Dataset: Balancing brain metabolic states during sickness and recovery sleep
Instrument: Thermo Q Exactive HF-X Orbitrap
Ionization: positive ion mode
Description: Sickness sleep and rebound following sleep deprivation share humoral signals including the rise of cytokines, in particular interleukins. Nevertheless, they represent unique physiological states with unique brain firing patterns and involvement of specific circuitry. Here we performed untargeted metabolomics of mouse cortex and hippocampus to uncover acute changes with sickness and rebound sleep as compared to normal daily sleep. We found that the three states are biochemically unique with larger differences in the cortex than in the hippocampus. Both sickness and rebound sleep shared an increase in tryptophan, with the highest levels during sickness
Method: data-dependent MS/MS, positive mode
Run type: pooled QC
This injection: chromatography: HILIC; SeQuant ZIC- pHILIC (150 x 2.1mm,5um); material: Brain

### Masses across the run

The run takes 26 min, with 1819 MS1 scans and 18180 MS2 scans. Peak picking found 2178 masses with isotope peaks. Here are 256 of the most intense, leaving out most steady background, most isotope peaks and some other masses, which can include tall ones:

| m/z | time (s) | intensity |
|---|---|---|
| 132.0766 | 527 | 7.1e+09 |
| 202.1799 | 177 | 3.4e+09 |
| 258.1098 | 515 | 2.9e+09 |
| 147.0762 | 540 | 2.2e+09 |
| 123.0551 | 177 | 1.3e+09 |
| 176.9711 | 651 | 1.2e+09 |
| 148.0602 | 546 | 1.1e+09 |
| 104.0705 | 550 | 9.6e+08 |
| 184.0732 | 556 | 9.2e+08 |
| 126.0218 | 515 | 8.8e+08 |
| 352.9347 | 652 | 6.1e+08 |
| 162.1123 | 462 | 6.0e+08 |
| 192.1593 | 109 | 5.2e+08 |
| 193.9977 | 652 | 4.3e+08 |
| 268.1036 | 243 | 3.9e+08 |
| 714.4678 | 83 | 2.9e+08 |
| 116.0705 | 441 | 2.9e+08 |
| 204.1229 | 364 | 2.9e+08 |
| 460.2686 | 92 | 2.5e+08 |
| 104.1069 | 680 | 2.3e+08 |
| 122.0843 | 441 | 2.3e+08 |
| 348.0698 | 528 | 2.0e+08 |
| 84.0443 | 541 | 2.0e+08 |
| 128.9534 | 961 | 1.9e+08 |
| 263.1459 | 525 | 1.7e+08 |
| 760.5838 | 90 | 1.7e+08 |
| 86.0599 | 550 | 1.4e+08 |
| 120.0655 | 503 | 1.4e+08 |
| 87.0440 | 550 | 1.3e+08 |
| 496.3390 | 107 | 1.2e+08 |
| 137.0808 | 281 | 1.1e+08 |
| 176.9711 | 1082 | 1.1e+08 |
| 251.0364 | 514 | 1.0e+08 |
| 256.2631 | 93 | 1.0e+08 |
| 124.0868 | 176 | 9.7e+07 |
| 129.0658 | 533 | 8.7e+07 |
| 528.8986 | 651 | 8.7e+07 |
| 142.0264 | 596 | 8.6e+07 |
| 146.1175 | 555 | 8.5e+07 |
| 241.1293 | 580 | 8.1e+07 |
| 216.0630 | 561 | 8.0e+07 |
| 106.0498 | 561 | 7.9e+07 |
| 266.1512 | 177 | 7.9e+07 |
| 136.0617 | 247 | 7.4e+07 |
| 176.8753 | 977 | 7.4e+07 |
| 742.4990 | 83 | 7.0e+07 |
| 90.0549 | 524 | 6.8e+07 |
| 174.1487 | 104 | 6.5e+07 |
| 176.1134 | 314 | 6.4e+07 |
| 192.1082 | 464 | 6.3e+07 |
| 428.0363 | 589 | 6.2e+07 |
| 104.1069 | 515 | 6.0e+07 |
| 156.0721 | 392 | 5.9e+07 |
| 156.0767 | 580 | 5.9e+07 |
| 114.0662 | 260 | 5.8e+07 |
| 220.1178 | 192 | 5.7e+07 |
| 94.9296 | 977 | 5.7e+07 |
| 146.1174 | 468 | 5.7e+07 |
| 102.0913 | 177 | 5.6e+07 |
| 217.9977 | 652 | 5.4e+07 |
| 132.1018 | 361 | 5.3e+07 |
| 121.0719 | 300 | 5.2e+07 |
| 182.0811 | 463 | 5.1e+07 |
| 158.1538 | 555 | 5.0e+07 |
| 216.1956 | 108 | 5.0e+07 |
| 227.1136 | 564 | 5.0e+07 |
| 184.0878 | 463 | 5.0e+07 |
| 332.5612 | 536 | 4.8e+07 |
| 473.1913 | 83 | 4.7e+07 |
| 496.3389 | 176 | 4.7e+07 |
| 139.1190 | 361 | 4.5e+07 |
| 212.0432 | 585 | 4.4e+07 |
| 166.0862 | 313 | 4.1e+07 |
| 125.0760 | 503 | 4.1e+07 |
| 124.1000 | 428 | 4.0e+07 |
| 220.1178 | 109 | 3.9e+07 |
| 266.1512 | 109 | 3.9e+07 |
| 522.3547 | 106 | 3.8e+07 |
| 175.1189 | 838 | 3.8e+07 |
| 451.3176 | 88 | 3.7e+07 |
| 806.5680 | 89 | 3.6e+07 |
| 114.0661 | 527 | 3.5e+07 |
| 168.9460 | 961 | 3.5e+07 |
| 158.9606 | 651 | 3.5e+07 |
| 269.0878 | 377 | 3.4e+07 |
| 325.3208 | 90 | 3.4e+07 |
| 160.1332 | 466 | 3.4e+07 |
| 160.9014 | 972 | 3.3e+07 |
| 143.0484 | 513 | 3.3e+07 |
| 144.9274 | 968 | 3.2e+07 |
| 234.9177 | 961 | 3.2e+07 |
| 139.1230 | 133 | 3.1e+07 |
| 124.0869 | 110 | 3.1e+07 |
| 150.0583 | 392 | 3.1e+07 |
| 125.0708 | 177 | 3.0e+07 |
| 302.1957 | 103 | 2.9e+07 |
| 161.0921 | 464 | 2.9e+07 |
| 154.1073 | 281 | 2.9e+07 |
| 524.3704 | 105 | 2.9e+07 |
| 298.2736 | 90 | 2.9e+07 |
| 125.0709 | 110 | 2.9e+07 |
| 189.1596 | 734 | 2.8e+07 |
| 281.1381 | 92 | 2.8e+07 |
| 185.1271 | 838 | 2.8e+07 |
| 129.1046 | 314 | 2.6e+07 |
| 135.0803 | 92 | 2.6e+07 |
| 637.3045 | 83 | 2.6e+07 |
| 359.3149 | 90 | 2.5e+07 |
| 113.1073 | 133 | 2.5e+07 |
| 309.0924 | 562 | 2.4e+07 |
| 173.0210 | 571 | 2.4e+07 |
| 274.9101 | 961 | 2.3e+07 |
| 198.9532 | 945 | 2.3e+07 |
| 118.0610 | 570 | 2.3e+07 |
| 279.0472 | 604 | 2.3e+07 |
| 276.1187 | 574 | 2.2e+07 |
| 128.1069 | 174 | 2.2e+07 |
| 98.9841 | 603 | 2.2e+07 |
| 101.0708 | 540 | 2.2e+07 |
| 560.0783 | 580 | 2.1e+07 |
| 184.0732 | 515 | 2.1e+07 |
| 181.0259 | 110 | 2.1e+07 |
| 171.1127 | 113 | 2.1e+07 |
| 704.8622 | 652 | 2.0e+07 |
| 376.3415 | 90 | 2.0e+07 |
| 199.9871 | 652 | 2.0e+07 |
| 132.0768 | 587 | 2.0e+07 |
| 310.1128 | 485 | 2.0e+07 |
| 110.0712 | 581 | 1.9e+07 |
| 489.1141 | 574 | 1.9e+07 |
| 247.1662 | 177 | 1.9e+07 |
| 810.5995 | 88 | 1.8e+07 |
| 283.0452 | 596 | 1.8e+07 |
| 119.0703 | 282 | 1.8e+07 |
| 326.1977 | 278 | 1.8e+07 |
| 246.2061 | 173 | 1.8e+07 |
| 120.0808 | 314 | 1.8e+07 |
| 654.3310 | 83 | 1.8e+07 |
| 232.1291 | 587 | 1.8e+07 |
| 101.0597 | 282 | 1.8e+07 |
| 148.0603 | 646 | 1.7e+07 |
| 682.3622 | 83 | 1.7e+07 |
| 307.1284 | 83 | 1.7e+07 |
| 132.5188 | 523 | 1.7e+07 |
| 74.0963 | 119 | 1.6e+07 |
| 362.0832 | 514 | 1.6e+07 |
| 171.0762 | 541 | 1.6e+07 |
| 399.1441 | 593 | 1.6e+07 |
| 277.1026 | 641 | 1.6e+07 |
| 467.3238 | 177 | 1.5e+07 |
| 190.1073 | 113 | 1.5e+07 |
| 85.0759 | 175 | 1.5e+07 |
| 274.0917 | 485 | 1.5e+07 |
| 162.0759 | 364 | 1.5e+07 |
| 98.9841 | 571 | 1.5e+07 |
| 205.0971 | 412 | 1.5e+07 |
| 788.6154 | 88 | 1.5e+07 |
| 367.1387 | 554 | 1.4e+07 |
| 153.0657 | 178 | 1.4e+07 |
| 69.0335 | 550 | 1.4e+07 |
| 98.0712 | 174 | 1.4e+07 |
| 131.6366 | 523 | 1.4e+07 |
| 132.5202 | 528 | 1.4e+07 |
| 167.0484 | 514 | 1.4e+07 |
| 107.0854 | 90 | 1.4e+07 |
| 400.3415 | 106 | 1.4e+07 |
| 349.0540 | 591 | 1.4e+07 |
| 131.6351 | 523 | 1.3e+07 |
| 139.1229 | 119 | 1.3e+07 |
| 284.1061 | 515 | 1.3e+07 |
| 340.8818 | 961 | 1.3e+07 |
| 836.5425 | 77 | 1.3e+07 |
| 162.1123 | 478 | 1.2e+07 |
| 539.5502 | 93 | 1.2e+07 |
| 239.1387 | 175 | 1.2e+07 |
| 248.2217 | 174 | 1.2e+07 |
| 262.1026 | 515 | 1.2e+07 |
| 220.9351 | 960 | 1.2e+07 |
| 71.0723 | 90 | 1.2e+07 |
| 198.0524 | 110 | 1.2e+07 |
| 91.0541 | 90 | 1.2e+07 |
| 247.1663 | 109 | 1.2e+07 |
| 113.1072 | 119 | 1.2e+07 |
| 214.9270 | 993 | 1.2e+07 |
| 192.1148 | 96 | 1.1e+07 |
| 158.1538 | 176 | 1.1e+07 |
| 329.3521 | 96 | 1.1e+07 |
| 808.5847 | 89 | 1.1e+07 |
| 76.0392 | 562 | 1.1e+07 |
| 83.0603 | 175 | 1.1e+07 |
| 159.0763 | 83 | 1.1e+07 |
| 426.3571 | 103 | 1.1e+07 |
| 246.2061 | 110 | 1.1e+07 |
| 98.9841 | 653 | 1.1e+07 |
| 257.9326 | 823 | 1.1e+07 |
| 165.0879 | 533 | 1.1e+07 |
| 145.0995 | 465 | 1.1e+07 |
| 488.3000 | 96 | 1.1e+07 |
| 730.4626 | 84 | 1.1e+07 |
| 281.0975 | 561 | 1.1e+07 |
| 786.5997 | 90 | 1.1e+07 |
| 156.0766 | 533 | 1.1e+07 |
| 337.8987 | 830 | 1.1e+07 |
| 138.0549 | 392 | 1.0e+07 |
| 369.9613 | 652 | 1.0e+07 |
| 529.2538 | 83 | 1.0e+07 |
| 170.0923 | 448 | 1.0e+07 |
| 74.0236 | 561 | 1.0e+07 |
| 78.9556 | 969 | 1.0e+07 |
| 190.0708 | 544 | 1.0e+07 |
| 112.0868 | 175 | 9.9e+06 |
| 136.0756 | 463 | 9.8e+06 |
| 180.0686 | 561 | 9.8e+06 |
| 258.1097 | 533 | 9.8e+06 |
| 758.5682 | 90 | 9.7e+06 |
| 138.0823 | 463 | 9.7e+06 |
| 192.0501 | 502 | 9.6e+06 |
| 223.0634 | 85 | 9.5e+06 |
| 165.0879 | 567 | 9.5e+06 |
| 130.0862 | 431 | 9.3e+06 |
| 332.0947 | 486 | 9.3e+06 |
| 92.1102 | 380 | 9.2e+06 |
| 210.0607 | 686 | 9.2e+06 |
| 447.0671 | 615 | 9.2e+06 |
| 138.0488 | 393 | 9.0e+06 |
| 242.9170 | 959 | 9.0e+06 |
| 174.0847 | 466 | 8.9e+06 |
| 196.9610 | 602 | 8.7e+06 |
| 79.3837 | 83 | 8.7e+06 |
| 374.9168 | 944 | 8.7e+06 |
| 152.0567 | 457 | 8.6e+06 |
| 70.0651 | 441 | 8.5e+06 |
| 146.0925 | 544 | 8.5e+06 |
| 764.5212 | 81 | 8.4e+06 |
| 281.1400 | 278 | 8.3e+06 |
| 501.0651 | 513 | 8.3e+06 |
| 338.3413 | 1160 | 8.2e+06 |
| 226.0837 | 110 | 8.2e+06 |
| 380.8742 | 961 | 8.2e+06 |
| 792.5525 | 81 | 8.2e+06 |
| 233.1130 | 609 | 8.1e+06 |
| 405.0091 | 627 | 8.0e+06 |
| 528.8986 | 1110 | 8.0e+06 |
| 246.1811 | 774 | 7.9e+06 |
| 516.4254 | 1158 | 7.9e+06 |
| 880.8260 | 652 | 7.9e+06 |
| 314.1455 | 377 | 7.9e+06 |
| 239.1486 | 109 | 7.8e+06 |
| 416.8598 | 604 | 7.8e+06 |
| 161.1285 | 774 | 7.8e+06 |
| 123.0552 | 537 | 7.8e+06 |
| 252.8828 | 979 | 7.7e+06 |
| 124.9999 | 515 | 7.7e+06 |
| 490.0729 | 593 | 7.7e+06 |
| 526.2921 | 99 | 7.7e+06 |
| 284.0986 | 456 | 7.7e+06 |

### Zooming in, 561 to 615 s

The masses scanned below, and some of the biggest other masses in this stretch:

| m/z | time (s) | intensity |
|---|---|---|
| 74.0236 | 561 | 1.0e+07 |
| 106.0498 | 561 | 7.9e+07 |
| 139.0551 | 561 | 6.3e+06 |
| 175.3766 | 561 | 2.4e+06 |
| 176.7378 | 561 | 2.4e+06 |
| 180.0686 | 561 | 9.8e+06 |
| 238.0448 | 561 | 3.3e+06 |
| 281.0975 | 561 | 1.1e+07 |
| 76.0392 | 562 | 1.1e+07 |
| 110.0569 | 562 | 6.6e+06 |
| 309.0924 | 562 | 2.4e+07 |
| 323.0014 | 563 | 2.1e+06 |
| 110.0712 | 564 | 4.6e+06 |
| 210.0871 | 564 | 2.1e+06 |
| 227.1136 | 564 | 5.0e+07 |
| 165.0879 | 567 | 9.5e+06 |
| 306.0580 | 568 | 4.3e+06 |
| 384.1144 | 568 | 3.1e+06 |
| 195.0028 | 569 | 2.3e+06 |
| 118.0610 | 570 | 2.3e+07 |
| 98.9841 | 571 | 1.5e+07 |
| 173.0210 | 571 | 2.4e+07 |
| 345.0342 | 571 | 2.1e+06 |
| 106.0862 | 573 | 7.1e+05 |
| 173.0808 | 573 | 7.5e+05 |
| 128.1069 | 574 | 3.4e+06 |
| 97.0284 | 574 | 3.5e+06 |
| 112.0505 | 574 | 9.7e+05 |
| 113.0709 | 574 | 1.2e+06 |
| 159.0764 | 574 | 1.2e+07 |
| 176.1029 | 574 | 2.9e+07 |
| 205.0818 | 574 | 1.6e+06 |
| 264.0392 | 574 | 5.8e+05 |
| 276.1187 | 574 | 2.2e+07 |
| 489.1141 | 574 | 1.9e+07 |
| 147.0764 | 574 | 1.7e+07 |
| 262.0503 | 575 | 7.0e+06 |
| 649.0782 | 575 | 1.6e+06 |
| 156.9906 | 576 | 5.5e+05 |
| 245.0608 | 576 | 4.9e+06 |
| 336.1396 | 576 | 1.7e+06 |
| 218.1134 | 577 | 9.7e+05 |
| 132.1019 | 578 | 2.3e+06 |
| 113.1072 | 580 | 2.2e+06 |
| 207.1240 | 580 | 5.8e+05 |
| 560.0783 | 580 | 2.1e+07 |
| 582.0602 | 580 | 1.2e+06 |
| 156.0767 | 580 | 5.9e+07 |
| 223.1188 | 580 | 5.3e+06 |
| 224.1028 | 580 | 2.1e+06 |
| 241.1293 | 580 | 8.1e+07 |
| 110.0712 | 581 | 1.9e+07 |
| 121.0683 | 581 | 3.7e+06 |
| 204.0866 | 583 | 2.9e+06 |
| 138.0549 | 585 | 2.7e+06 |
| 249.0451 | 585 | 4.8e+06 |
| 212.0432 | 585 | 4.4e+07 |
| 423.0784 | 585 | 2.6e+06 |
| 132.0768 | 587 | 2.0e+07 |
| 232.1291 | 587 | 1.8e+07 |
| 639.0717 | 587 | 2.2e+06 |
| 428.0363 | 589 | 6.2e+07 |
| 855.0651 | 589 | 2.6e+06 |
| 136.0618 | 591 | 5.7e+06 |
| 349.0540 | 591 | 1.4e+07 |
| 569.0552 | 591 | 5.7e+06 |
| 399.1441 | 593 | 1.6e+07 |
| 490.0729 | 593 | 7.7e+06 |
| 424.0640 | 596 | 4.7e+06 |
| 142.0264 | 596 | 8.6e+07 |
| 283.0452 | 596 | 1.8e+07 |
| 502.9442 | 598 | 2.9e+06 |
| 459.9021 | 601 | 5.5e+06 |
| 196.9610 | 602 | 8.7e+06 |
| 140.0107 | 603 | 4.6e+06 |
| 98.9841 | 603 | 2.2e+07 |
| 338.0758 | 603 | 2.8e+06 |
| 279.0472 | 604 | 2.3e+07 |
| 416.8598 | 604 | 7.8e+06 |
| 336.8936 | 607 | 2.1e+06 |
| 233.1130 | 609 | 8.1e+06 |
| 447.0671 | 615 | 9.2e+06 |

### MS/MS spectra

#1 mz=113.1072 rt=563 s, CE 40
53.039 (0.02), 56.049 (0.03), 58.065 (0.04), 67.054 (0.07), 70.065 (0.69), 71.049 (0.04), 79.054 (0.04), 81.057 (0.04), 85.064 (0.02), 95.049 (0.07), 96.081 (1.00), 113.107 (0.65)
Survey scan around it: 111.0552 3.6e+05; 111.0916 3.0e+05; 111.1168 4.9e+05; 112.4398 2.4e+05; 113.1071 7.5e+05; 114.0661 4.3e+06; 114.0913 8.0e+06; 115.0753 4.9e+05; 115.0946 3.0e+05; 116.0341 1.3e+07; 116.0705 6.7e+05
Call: Assigned ions: 96.081 C6H10N+, 70.065 C4H8N+, 67.054 C5H7+. Ion formula C6H13N2+; adduct and structure open.

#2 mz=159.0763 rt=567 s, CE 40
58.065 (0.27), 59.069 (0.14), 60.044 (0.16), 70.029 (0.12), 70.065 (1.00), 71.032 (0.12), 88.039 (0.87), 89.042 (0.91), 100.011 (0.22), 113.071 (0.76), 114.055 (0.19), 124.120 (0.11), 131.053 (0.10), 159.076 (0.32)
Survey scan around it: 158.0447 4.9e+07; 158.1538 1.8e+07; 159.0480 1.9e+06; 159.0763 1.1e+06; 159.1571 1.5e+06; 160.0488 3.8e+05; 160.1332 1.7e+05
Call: Assigned product ions: 113.071 C5H9N2O+, 88.039 C3H6NO2+, 70.065 C4H8N+, 58.065 C3H8N+. Ion formula C6H11N2O3+; adduct and structure open.

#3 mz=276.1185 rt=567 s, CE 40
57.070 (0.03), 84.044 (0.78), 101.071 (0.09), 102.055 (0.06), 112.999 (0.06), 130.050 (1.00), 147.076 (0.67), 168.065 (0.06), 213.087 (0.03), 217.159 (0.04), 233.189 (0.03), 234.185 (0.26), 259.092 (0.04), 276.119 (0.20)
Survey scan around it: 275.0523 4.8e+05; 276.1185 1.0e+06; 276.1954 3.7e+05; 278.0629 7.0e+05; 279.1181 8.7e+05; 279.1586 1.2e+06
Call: Fragments: 147.076 C5H11N2O3+, 130.050 C5H8NO3+, 101.071 C4H9N2O+, 84.044 C4H6NO+. C10H17N3O6, seen as [M+H]+. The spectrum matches gamma-Glutamylglutamine, N=C(O)CCC(N=C(O)CCC(N)C(=O)O)C(=O)O (MSI level 2). Could also be Glu-Gln (NC(=O)CCC(NC(=O)C(N)CCC(=O)O)C(=O)O).

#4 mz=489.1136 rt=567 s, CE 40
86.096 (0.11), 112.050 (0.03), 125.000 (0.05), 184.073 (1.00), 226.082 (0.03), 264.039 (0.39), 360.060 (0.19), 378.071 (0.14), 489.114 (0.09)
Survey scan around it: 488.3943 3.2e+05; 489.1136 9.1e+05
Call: Marker ions: 184.073 phosphocholine head group. [M+H]+ of Citicoline (C14H26N4O11P2); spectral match. C[N+](C)(C)CCOP(=O)([O-])OP(=O)(O)OCC1OC(n2ccc(N)nc2=O)C(O)C1O

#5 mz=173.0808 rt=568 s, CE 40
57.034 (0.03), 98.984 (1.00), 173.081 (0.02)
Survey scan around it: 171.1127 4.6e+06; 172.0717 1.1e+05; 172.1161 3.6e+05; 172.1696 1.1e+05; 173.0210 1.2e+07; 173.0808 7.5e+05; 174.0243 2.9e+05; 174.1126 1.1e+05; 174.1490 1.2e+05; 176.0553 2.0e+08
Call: Ion formula probably C8H13O4+. May be an in-source fragment. Much of the strong signal is not assigned to this ion. The spectrum may be mixed.

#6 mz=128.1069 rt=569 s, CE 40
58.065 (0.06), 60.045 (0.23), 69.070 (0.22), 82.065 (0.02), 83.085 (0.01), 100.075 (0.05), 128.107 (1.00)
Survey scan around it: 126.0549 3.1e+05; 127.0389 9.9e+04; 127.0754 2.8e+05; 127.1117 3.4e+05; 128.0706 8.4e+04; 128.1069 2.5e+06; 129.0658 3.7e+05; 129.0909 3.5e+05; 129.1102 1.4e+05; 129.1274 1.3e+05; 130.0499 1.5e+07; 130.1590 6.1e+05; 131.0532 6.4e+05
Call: Peaks explained: 100.075 C5H10NO+, 69.070 C5H9+, 60.045 C2H6NO+, 58.065 C3H8N+. Ion formula C7H14NO+; adduct and structure open.

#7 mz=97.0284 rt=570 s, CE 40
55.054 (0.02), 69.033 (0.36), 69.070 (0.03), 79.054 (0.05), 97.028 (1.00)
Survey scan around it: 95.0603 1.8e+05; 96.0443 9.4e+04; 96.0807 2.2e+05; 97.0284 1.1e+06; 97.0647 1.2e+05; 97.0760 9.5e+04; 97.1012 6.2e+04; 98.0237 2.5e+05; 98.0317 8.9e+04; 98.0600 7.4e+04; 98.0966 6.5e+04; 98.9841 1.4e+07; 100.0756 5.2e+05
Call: Neutral losses: CO to 69.033. Ion C5H5O2+, likely [M+H]+ of C5H4O2; structure open.
Candidates for C5H4O2 [M+H]+, with the chance of each: 0.17 Furfural, O=Cc1ccco1 | 0.08 3-Furaldehyde, O=Cc1ccoc1 | 0.04 2-Pyrone, O=c1cccco1 | 0.03 4-Pyrone, O=c1ccocc1 | 0.68 none of these

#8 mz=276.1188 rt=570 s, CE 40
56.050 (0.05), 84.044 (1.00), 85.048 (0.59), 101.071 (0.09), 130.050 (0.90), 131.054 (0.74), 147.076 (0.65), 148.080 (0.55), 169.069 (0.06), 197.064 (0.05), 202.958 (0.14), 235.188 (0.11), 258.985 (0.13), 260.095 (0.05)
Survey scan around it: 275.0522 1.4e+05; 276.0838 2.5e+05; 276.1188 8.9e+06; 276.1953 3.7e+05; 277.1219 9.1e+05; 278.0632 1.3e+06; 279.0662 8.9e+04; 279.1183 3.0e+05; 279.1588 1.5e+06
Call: Peaks explained: 147.076 C5H11N2O3+, 130.050 C5H8NO3+, 101.071 C4H9N2O+, 84.044 C4H6NO+, 56.050 C3H6N+. Ion formula C10H18N3O6+; adduct and structure open. Class: Carboxylic acids and derivatives.

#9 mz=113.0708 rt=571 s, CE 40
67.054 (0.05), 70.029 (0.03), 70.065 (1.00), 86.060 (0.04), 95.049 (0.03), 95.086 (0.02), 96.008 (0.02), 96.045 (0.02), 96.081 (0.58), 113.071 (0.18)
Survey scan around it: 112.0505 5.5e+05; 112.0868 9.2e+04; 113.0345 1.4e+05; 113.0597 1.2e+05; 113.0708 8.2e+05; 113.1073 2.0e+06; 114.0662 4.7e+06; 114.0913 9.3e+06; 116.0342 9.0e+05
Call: Ion formula C5H9N2O+; adduct and structure open.

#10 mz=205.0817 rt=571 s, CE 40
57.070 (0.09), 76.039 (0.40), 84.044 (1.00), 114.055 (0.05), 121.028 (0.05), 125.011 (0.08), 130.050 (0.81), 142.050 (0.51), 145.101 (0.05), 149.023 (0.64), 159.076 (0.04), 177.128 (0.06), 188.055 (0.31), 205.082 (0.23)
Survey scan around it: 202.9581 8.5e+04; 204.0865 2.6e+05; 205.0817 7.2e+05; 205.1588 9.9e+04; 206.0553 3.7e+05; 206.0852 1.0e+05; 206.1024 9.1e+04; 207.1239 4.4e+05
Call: Neutral losses: NH3 to 188.055, C2H5NO2 to 130.050, C5H7NO3 to 76.039. Peaks explained: 142.050 C6H8NO3+, 130.050 C5H8NO3+, 84.044 C4H6NO+, 76.039 C2H6NO2+. [M+H]+ of C7H12N2O5, probably Glutamylglycine, NC(CCC(=O)NCC(=O)O)C(=O)O. Class: Carboxylic acids and derivatives.
Candidates for C7H12N2O5 [M+H]+, with the chance of each: 0.72 Glutamylglycine, NC(CCC(=O)NCC(=O)O)C(=O)O | 0.28 none of these

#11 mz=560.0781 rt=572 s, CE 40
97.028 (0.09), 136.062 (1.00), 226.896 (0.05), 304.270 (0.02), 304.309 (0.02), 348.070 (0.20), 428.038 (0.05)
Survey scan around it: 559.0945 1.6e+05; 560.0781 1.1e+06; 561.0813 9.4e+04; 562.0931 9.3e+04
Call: Fragment formulas: 136.062 C5H6N5+, 97.028 C5H5O2+. [M+H]+ of C15H23N5O14P2: Adenosine 5'-diphosphoribose, Nc1ncnc2c1ncn2C1OC(COP(=O)(O)OP(=O)(O)OCC(O)C(O)C(O)C=O)C(O)C1O, or an isomer much like it. Class: Purine nucleotides.
Candidates for C15H23N5O14P2 [M+H]+, with the chance of each: 0.13 Adenosine 5'-diphosphoribose, Nc1ncnc2c1ncn2C1OC(COP(=O)(O)OP(=O)(O)OCC2OC(O)C(O)C2O)C(O)C1O | 0.87 none of these

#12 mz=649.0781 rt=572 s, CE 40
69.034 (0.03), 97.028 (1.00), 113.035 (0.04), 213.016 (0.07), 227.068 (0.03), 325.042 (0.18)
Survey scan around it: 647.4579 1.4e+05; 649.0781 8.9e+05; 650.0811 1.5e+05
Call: Peaks explained: 213.016 C5H10O7P+, 97.028 C5H5O2+. Ion formula C18H27N4O18P2+; adduct and structure open.

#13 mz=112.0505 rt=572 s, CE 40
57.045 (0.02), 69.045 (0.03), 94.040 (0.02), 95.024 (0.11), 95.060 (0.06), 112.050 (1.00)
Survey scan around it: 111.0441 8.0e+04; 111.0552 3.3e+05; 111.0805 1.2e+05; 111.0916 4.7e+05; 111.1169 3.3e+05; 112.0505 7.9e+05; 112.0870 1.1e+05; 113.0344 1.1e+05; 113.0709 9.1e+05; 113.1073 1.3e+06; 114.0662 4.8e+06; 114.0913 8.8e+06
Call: Fragment formulas: 95.024 C4H3N2O+, 94.040 C4H4N3+, 69.045 C3H5N2+, 57.045 C2H5N2+. Ion C4H6N3O+, likely [M+H]+ of C4H5N3O; structure open. Class: Diazines.
Candidates for C4H5N3O [M+H]+, with the chance of each: 0.19 Cytosine, N=c1ccnc(O)[nH]1 | 0.81 none of these

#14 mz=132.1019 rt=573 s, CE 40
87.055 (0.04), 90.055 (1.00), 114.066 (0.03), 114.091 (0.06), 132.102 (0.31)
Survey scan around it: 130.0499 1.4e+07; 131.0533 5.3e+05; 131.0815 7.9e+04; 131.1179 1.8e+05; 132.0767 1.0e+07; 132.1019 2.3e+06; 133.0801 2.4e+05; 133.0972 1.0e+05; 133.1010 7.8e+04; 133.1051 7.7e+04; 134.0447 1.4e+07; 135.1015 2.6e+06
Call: Peaks explained: 114.091 C6H12NO+, 90.055 C3H8NO2+. Ion C6H14NO2+, likely [M+H]+ of C6H13NO2; structure open. Class: Carboxylic acids and derivatives.
Candidates for C6H13NO2 [M+H]+, with the chance of each: 0.05 2-(propan-2-ylamino)propanoic acid, CC(C)NC(C)C(=O)O | 0.05 Leucine, CC(C)CC(N)C(=O)O | 0.90 none of these

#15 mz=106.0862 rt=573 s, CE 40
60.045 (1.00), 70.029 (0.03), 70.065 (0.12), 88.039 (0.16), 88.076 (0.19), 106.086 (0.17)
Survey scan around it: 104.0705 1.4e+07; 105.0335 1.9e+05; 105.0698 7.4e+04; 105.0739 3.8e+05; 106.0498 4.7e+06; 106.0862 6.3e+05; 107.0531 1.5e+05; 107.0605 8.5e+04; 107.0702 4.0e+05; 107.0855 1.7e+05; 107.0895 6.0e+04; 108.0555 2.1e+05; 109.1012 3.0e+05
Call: Ion formula C4H12NO2+; adduct and structure open. May be an in-source fragment.

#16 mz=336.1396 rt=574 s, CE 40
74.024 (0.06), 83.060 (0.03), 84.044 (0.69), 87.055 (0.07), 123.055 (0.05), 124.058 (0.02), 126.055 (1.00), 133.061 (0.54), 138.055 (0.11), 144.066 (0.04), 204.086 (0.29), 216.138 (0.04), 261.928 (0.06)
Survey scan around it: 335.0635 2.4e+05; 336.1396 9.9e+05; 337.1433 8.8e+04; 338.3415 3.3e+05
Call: The precursor loses C8H13NO5 (an anhydro-N-acetylhexosamine) to 133.061. Characteristic ions: 204.086 HexNAc oxonium. [M+H]+ of Aspartylglycosamine (C12H21N3O8); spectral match. CC(=O)NC1C(NC(=O)CC(N)C(=O)O)OC(CO)C(O)C1O

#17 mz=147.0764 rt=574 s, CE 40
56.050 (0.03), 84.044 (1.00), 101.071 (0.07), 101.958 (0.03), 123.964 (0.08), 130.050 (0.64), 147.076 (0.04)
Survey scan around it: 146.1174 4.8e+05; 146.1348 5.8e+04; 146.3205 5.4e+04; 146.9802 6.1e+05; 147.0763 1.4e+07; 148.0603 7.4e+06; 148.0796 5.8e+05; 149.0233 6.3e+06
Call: Ion formula C5H11N2O3+; adduct and structure open. May be an in-source fragment.

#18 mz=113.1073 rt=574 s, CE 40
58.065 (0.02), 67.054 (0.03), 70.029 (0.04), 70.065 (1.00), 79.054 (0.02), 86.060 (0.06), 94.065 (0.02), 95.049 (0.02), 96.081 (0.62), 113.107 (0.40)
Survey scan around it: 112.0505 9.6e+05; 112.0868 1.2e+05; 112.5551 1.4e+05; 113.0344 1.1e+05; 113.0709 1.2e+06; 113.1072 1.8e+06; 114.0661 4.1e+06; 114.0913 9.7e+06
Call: Fragments: 96.081 C6H10N+, 70.065 C4H8N+. Ion formula C6H13N2+; adduct and structure open.

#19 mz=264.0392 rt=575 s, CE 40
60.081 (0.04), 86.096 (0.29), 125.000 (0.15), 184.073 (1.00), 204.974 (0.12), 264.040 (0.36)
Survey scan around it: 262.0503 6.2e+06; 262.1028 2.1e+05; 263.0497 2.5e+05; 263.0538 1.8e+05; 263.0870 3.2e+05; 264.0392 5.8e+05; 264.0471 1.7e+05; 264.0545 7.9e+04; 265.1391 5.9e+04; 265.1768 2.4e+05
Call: Comes out with scan 4, which has this ion among its fragments, so it may be a piece broken off in the ion source. Without that clue: Neutral losses: HPO3 to 184.073. Candidate ion formulas, none certain: C5H16NO7P2+, score 0.60. Assuming C5H16NO7P2+: assigned ions: 184.073 C5H15NO4P+, 125.000 C2H6O4P+, 86.096 C5H12N+.

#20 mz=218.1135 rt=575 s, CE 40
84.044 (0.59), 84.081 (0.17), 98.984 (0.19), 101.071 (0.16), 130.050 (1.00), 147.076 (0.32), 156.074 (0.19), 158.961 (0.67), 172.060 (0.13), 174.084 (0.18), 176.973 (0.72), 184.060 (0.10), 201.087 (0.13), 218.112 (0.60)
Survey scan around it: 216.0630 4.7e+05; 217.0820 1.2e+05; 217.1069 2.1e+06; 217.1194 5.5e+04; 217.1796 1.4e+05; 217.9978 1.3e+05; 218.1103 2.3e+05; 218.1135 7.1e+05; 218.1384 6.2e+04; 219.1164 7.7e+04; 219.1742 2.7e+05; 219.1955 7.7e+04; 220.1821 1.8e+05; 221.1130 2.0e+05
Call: Neutral losses: NH3 to 201.087. Low-mass fragments fit 147.076 C5H11N2O3+, 130.050 C5H8NO3+, 101.071 C4H9N2O+, 84.081 C5H10N+, 84.044 C4H6NO+.

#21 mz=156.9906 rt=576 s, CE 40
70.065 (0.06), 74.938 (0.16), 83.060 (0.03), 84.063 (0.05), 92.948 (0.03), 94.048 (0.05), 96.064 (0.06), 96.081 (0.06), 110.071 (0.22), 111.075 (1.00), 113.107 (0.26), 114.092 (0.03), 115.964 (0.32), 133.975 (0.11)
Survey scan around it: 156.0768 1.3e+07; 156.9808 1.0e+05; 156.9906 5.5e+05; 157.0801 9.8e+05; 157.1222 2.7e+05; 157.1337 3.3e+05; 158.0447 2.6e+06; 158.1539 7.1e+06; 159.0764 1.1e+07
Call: Unassigned. The spectrum may be mixed.

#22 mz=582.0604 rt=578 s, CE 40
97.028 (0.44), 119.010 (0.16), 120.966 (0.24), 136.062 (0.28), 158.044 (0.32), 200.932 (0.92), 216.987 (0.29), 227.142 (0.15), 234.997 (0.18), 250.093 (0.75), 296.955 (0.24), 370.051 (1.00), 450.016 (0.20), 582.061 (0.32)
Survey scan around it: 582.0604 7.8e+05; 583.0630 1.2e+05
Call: Appears at about the same time as scan 11, and the two masses fit one molecule, C15H23N5O14P2, as [M+H]+ there and [M+Na]+ here. Assigned product ions: 216.987 C5H7NaO6P+, 136.062 C5H6N5+, 119.010 C5H4NaO2+, 97.028 C5H5O2+. [M+Na]+ of C15H23N5O14P2: Adenosine 5'-diphosphoribose, Nc1ncnc2c1ncn2C1OC(COP(=O)(O)OP(=O)(O)OCC2OC(O)C(O)C2O)C(O)C1O, or an isomer much like it.
Candidates for C15H23N5O14P2 [M+Na]+, with the chance of each: 0.42 Adenosine 5'-diphosphoribose, Nc1ncnc2c1ncn2C1OC(COP(=O)(O)OP(=O)(O)OCC2OC(O)C(O)C2O)C(O)C1O | 0.58 none of these

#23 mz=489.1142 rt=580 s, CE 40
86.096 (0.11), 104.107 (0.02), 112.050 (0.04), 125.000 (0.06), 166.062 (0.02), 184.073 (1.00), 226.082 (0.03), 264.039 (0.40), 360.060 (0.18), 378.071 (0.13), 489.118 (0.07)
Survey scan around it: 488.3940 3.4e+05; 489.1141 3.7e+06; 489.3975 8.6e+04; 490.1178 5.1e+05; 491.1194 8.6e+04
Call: Diagnostic: 184.073 phosphocholine head group. [M+H]+ of Citicoline (C14H26N4O11P2); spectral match. C[N+](C)(C)CCOP(=O)([O-])OP(=O)(O)OCC1OC(n2ccc(N)nc2=O)C(O)C1O

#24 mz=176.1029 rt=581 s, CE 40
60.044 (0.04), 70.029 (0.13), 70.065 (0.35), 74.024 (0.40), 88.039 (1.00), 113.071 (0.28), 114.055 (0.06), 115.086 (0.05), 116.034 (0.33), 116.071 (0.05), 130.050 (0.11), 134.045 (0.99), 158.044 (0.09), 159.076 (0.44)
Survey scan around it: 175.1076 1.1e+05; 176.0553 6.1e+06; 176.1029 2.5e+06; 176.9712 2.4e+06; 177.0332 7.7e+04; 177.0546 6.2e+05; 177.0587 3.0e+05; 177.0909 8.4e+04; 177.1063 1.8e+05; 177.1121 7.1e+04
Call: Neutral losses: NH3 to 159.076. Assigned product ions: 159.076 C6H11N2O3+, 116.034 C4H6NO3+, 113.071 C5H9N2O+, 88.039 C3H6NO2+, 74.024 C2H4NO2+, 70.065 C4H8N+. [M+H]+ of C6H13N3O3; probably Citrulline, NC(=O)NCCCC(N)C(=O)O or a near isomer. The spectrum may be mixed.
Candidates for C6H13N3O3 [M+H]+, with the chance of each: 0.49 Citrulline, NC(=O)NCCCC(N)C(=O)O | 0.51 none of these

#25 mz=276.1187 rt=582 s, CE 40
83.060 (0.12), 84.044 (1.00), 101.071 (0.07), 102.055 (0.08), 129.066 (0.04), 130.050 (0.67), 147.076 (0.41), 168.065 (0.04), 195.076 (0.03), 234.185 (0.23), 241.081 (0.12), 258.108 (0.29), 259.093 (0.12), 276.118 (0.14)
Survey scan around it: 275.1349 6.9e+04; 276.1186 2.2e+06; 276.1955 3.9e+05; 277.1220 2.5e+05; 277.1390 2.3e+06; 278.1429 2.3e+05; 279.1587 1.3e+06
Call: Assigned product ions: 147.076 C5H11N2O3+, 130.050 C5H8NO3+, 84.044 C4H6NO+. Ion formula C10H18N3O6+; adduct and structure open. Class: Carboxylic acids and derivatives.

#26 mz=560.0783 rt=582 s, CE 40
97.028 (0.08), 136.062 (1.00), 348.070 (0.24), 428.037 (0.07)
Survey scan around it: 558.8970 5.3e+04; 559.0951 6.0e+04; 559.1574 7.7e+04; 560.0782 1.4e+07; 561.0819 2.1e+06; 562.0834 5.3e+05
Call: Assigned product ions: 428.037 C10H16N5O10P2+, 136.062 C5H6N5+, 97.028 C5H5O2+. [M+H]+ of C15H23N5O14P2: Adenosine 5'-diphosphoribose, Nc1ncnc2c1ncn2C1OC(COP(=O)(O)OP(=O)(O)OCC(O)C(O)C(O)C=O)C(O)C1O, or an isomer much like it. Class: Purine nucleotides.
Candidates for C15H23N5O14P2 [M+H]+, with the chance of each: 0.13 Adenosine 5'-diphosphoribose, Nc1ncnc2c1ncn2C1OC(COP(=O)(O)OP(=O)(O)OCC2OC(O)C(O)C2O)C(O)C1O | 0.87 none of these

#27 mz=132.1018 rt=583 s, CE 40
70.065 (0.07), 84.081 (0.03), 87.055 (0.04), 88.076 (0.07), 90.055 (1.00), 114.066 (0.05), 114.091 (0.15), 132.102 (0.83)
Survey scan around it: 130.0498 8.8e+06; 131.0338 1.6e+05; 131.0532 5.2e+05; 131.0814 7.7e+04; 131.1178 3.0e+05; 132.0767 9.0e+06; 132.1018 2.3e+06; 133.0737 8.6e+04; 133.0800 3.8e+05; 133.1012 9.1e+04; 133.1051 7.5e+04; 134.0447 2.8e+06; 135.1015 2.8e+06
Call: Fragment formulas: 114.091 C6H12NO+, 90.055 C3H8NO2+, 88.076 C4H10NO+, 70.065 C4H8N+. Ion C6H14NO2+, likely [M+H]+ of C6H13NO2; structure open.
Candidates for C6H13NO2 [M+H]+, with the chance of each: 0.05 2-(propan-2-ylamino)propanoic acid, CC(C)NC(C)C(=O)O | 0.05 Leucine, CC(C)CC(N)C(=O)O | 0.90 none of these

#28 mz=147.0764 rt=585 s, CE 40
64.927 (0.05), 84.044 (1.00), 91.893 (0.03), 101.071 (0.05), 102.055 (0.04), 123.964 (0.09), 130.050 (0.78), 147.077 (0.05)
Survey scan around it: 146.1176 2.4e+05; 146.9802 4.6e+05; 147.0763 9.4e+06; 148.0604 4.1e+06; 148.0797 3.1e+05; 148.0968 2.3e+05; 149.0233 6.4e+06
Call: The precursor loses H3N (ammonia) to 130.050. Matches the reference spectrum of Glutamine. Formula C5H10N2O3, ion [M+H]+, structure N=C(O)CCC(N)C(=O)O.

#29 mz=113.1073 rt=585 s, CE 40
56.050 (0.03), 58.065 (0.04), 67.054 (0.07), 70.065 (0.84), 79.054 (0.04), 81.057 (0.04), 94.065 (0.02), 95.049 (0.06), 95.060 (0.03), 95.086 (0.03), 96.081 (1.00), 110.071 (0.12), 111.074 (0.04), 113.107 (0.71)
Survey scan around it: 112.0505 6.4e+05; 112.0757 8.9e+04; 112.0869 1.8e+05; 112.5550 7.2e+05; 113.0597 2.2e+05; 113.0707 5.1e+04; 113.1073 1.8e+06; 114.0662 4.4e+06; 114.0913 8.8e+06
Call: Ion formula C6H13N2+; adduct and structure open.

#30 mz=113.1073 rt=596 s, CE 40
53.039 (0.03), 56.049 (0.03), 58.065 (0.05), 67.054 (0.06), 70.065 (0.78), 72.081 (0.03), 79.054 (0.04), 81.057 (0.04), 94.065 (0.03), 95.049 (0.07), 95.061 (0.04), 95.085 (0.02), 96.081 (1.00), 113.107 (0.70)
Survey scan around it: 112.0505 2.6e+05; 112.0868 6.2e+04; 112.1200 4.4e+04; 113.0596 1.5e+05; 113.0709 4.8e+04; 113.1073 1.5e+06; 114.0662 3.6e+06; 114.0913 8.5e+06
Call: Fragments: 96.081 C6H10N+, 70.065 C4H8N+, 67.054 C5H7+, 58.065 C3H8N+. Ion formula C6H13N2+; adduct and structure open.

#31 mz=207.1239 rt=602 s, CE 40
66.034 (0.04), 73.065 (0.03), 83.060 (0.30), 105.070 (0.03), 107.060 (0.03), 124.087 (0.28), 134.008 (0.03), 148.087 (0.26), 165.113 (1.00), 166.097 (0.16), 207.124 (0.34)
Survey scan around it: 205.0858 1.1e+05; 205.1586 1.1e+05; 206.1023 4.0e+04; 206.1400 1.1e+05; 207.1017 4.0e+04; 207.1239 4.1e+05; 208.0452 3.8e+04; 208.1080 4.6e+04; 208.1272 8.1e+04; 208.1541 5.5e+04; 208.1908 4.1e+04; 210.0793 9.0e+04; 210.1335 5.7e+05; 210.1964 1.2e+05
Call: Ion C10H15N4O+, likely [M+H]+ of C10H14N4O; structure open.

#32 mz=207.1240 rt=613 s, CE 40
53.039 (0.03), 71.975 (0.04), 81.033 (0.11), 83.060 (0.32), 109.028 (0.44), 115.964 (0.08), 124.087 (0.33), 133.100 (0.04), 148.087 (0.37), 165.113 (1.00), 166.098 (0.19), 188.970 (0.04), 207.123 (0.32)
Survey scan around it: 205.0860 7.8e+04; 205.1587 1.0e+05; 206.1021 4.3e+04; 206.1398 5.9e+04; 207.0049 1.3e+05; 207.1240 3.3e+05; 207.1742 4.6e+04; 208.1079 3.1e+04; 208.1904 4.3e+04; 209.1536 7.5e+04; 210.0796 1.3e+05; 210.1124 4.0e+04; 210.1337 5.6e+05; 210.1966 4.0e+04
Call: Neutral losses: C2H2O to 165.113. Fragment formulas: 166.098 C8H12N3O+, 165.113 C8H13N4+, 148.087 C8H10N3+, 124.087 C6H10N3+, 83.060 C4H7N2+, 81.033 C5H5O+. Ion C10H15N4O+, likely [M+H]+ of C10H14N4O; structure open.

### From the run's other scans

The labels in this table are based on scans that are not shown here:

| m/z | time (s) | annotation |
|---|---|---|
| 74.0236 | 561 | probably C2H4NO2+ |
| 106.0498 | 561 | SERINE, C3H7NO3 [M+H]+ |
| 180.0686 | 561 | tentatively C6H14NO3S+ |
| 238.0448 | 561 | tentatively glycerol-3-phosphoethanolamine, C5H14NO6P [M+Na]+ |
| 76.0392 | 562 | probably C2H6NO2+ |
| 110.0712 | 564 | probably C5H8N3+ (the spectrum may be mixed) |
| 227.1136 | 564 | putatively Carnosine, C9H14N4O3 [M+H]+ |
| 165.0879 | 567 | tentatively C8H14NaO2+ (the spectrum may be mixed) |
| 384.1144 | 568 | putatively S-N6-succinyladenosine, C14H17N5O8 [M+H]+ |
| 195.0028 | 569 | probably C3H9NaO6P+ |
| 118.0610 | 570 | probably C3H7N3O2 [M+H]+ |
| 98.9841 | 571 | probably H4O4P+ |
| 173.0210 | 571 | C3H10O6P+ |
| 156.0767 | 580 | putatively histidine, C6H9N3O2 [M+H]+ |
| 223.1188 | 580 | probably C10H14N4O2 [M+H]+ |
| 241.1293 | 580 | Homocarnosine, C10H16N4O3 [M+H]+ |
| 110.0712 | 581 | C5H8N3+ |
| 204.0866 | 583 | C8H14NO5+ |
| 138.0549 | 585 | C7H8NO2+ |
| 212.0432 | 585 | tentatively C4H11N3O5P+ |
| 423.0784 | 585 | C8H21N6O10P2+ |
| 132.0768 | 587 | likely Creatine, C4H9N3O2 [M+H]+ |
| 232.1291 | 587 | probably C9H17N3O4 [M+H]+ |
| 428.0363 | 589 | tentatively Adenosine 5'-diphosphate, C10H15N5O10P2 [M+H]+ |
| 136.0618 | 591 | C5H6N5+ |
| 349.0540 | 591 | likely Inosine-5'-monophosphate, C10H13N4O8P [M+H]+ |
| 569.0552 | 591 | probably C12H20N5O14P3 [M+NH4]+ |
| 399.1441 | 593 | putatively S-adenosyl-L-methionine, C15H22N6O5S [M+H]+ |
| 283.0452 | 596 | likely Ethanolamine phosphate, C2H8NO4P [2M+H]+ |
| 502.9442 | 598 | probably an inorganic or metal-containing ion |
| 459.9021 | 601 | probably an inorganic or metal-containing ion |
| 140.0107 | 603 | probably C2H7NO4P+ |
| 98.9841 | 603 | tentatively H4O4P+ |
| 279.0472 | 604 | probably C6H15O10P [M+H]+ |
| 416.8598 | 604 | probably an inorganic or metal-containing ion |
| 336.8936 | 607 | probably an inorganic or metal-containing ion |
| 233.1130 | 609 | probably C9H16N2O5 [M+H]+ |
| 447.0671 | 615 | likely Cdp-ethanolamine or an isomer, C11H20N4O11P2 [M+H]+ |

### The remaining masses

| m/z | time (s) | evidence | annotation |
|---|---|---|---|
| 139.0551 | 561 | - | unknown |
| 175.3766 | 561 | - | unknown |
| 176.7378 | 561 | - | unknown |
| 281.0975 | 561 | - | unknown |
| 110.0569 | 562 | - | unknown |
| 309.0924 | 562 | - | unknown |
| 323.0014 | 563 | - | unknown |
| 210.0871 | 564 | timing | probably [M+H-NH3]+ of the molecule that gives 227.1136 (putatively Carnosine) |
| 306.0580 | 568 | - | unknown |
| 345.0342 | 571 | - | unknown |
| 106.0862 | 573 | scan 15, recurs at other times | C4H12NO2+ (perhaps background, or a peak's tail) |
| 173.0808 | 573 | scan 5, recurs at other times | tentatively C8H13O4+ (the spectrum may be mixed) (perhaps background, or a peak's tail) |
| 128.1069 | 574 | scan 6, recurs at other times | C7H14NO+ (perhaps background, or a peak's tail) |
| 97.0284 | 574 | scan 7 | probably C5H4O2 [M+H]+ |
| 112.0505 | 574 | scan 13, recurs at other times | probably C4H5N3O [M+H]+ (perhaps background, or a peak's tail) |
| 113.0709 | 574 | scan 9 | C5H9N2O+ |
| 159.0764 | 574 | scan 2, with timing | probably [M+H-NH3]+ of the molecule that gives 176.1029 (likely Citrulline or an isomer) |
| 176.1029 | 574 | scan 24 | likely Citrulline or an isomer, C6H13N3O3 [M+H]+ (the spectrum may be mixed) |
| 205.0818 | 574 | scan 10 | likely Glutamylglycine, C7H12N2O5 [M+H]+ |
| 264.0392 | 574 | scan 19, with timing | probably an in-source fragment of the molecule that gives 489.1141 (putatively Citicoline) |
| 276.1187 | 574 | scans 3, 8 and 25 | putatively gamma-Glutamylglutamine or an isomer, C10H17N3O6 [M+H]+ |
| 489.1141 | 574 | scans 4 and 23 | putatively Citicoline, C14H26N4O11P2 [M+H]+ |
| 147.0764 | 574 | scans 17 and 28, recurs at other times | putatively Glutamine, C5H10N2O3 [M+H]+ (perhaps background, or a peak's tail) |
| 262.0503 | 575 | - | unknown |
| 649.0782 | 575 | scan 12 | C18H27N4O18P2+ |
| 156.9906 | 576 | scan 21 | unknown |
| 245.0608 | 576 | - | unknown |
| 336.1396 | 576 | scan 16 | putatively Aspartylglycosamine, C12H21N3O8 [M+H]+ |
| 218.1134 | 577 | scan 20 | unknown |
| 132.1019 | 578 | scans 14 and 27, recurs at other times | probably C6H13NO2 [M+H]+ (perhaps background, or a peak's tail) |
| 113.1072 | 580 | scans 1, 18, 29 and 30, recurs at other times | C6H13N2+ (perhaps background, or a peak's tail) |
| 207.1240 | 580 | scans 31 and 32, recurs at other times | probably C10H14N4O [M+H]+ (perhaps background, or a peak's tail) |
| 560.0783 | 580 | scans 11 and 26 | Adenosine 5'-diphosphoribose or an isomer, C15H23N5O14P2 [M+H]+ |
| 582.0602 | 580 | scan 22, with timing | probably [M+Na]+ of the molecule that gives 560.0783 (Adenosine 5'-diphosphoribose or an isomer) |
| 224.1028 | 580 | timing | probably [M+H-NH3]+ of the molecule that gives 241.1293 (Homocarnosine) |
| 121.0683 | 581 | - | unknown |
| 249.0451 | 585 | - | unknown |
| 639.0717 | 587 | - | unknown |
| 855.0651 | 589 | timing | probably [2M+H]+ of the molecule that gives 428.0363 (tentatively Adenosine 5'-diphosphate) |
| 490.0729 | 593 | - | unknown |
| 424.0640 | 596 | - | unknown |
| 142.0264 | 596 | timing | probably [M+H]+ of the molecule that gives 283.0452 (likely Ethanolamine phosphate) |
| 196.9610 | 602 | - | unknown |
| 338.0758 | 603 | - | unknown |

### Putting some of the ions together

- At 564 s, 2 masses probably come from one molecule, putatively Carnosine (C9H14N4O3): 227.1136 [M+H]+ and 210.0871 [M+H-NH3]+.
- At 574 s, 2 masses probably come from one molecule, likely Citrulline or an isomer (C6H13N3O3): 176.1029 [M+H]+ and 159.0764 [M+H-NH3]+.
- At 574 s, 2 masses probably come from one molecule, putatively Citicoline (C14H26N4O11P2): 489.1141 [M+H]+ and 264.0392 fragment.
- At 580 s, 2 masses probably come from one molecule, Adenosine 5'-diphosphoribose or an isomer (C15H23N5O14P2): 560.0783 [M+H]+ and 582.0602 [M+Na]+.
- At 580 s, 2 masses probably come from one molecule, Homocarnosine (C10H16N4O3): 241.1293 [M+H]+ and 224.1028 [M+H-NH3]+.
- At 589 s, 2 masses probably come from one molecule, tentatively Adenosine 5'-diphosphate (C10H15N5O10P2): 428.0363 [M+H]+ and 855.0651 [2M+H]+.
- At 596 s, 2 masses probably come from one molecule, likely Ethanolamine phosphate (C2H8NO4P): 283.0452 [2M+H]+ and 142.0264 [M+H]+.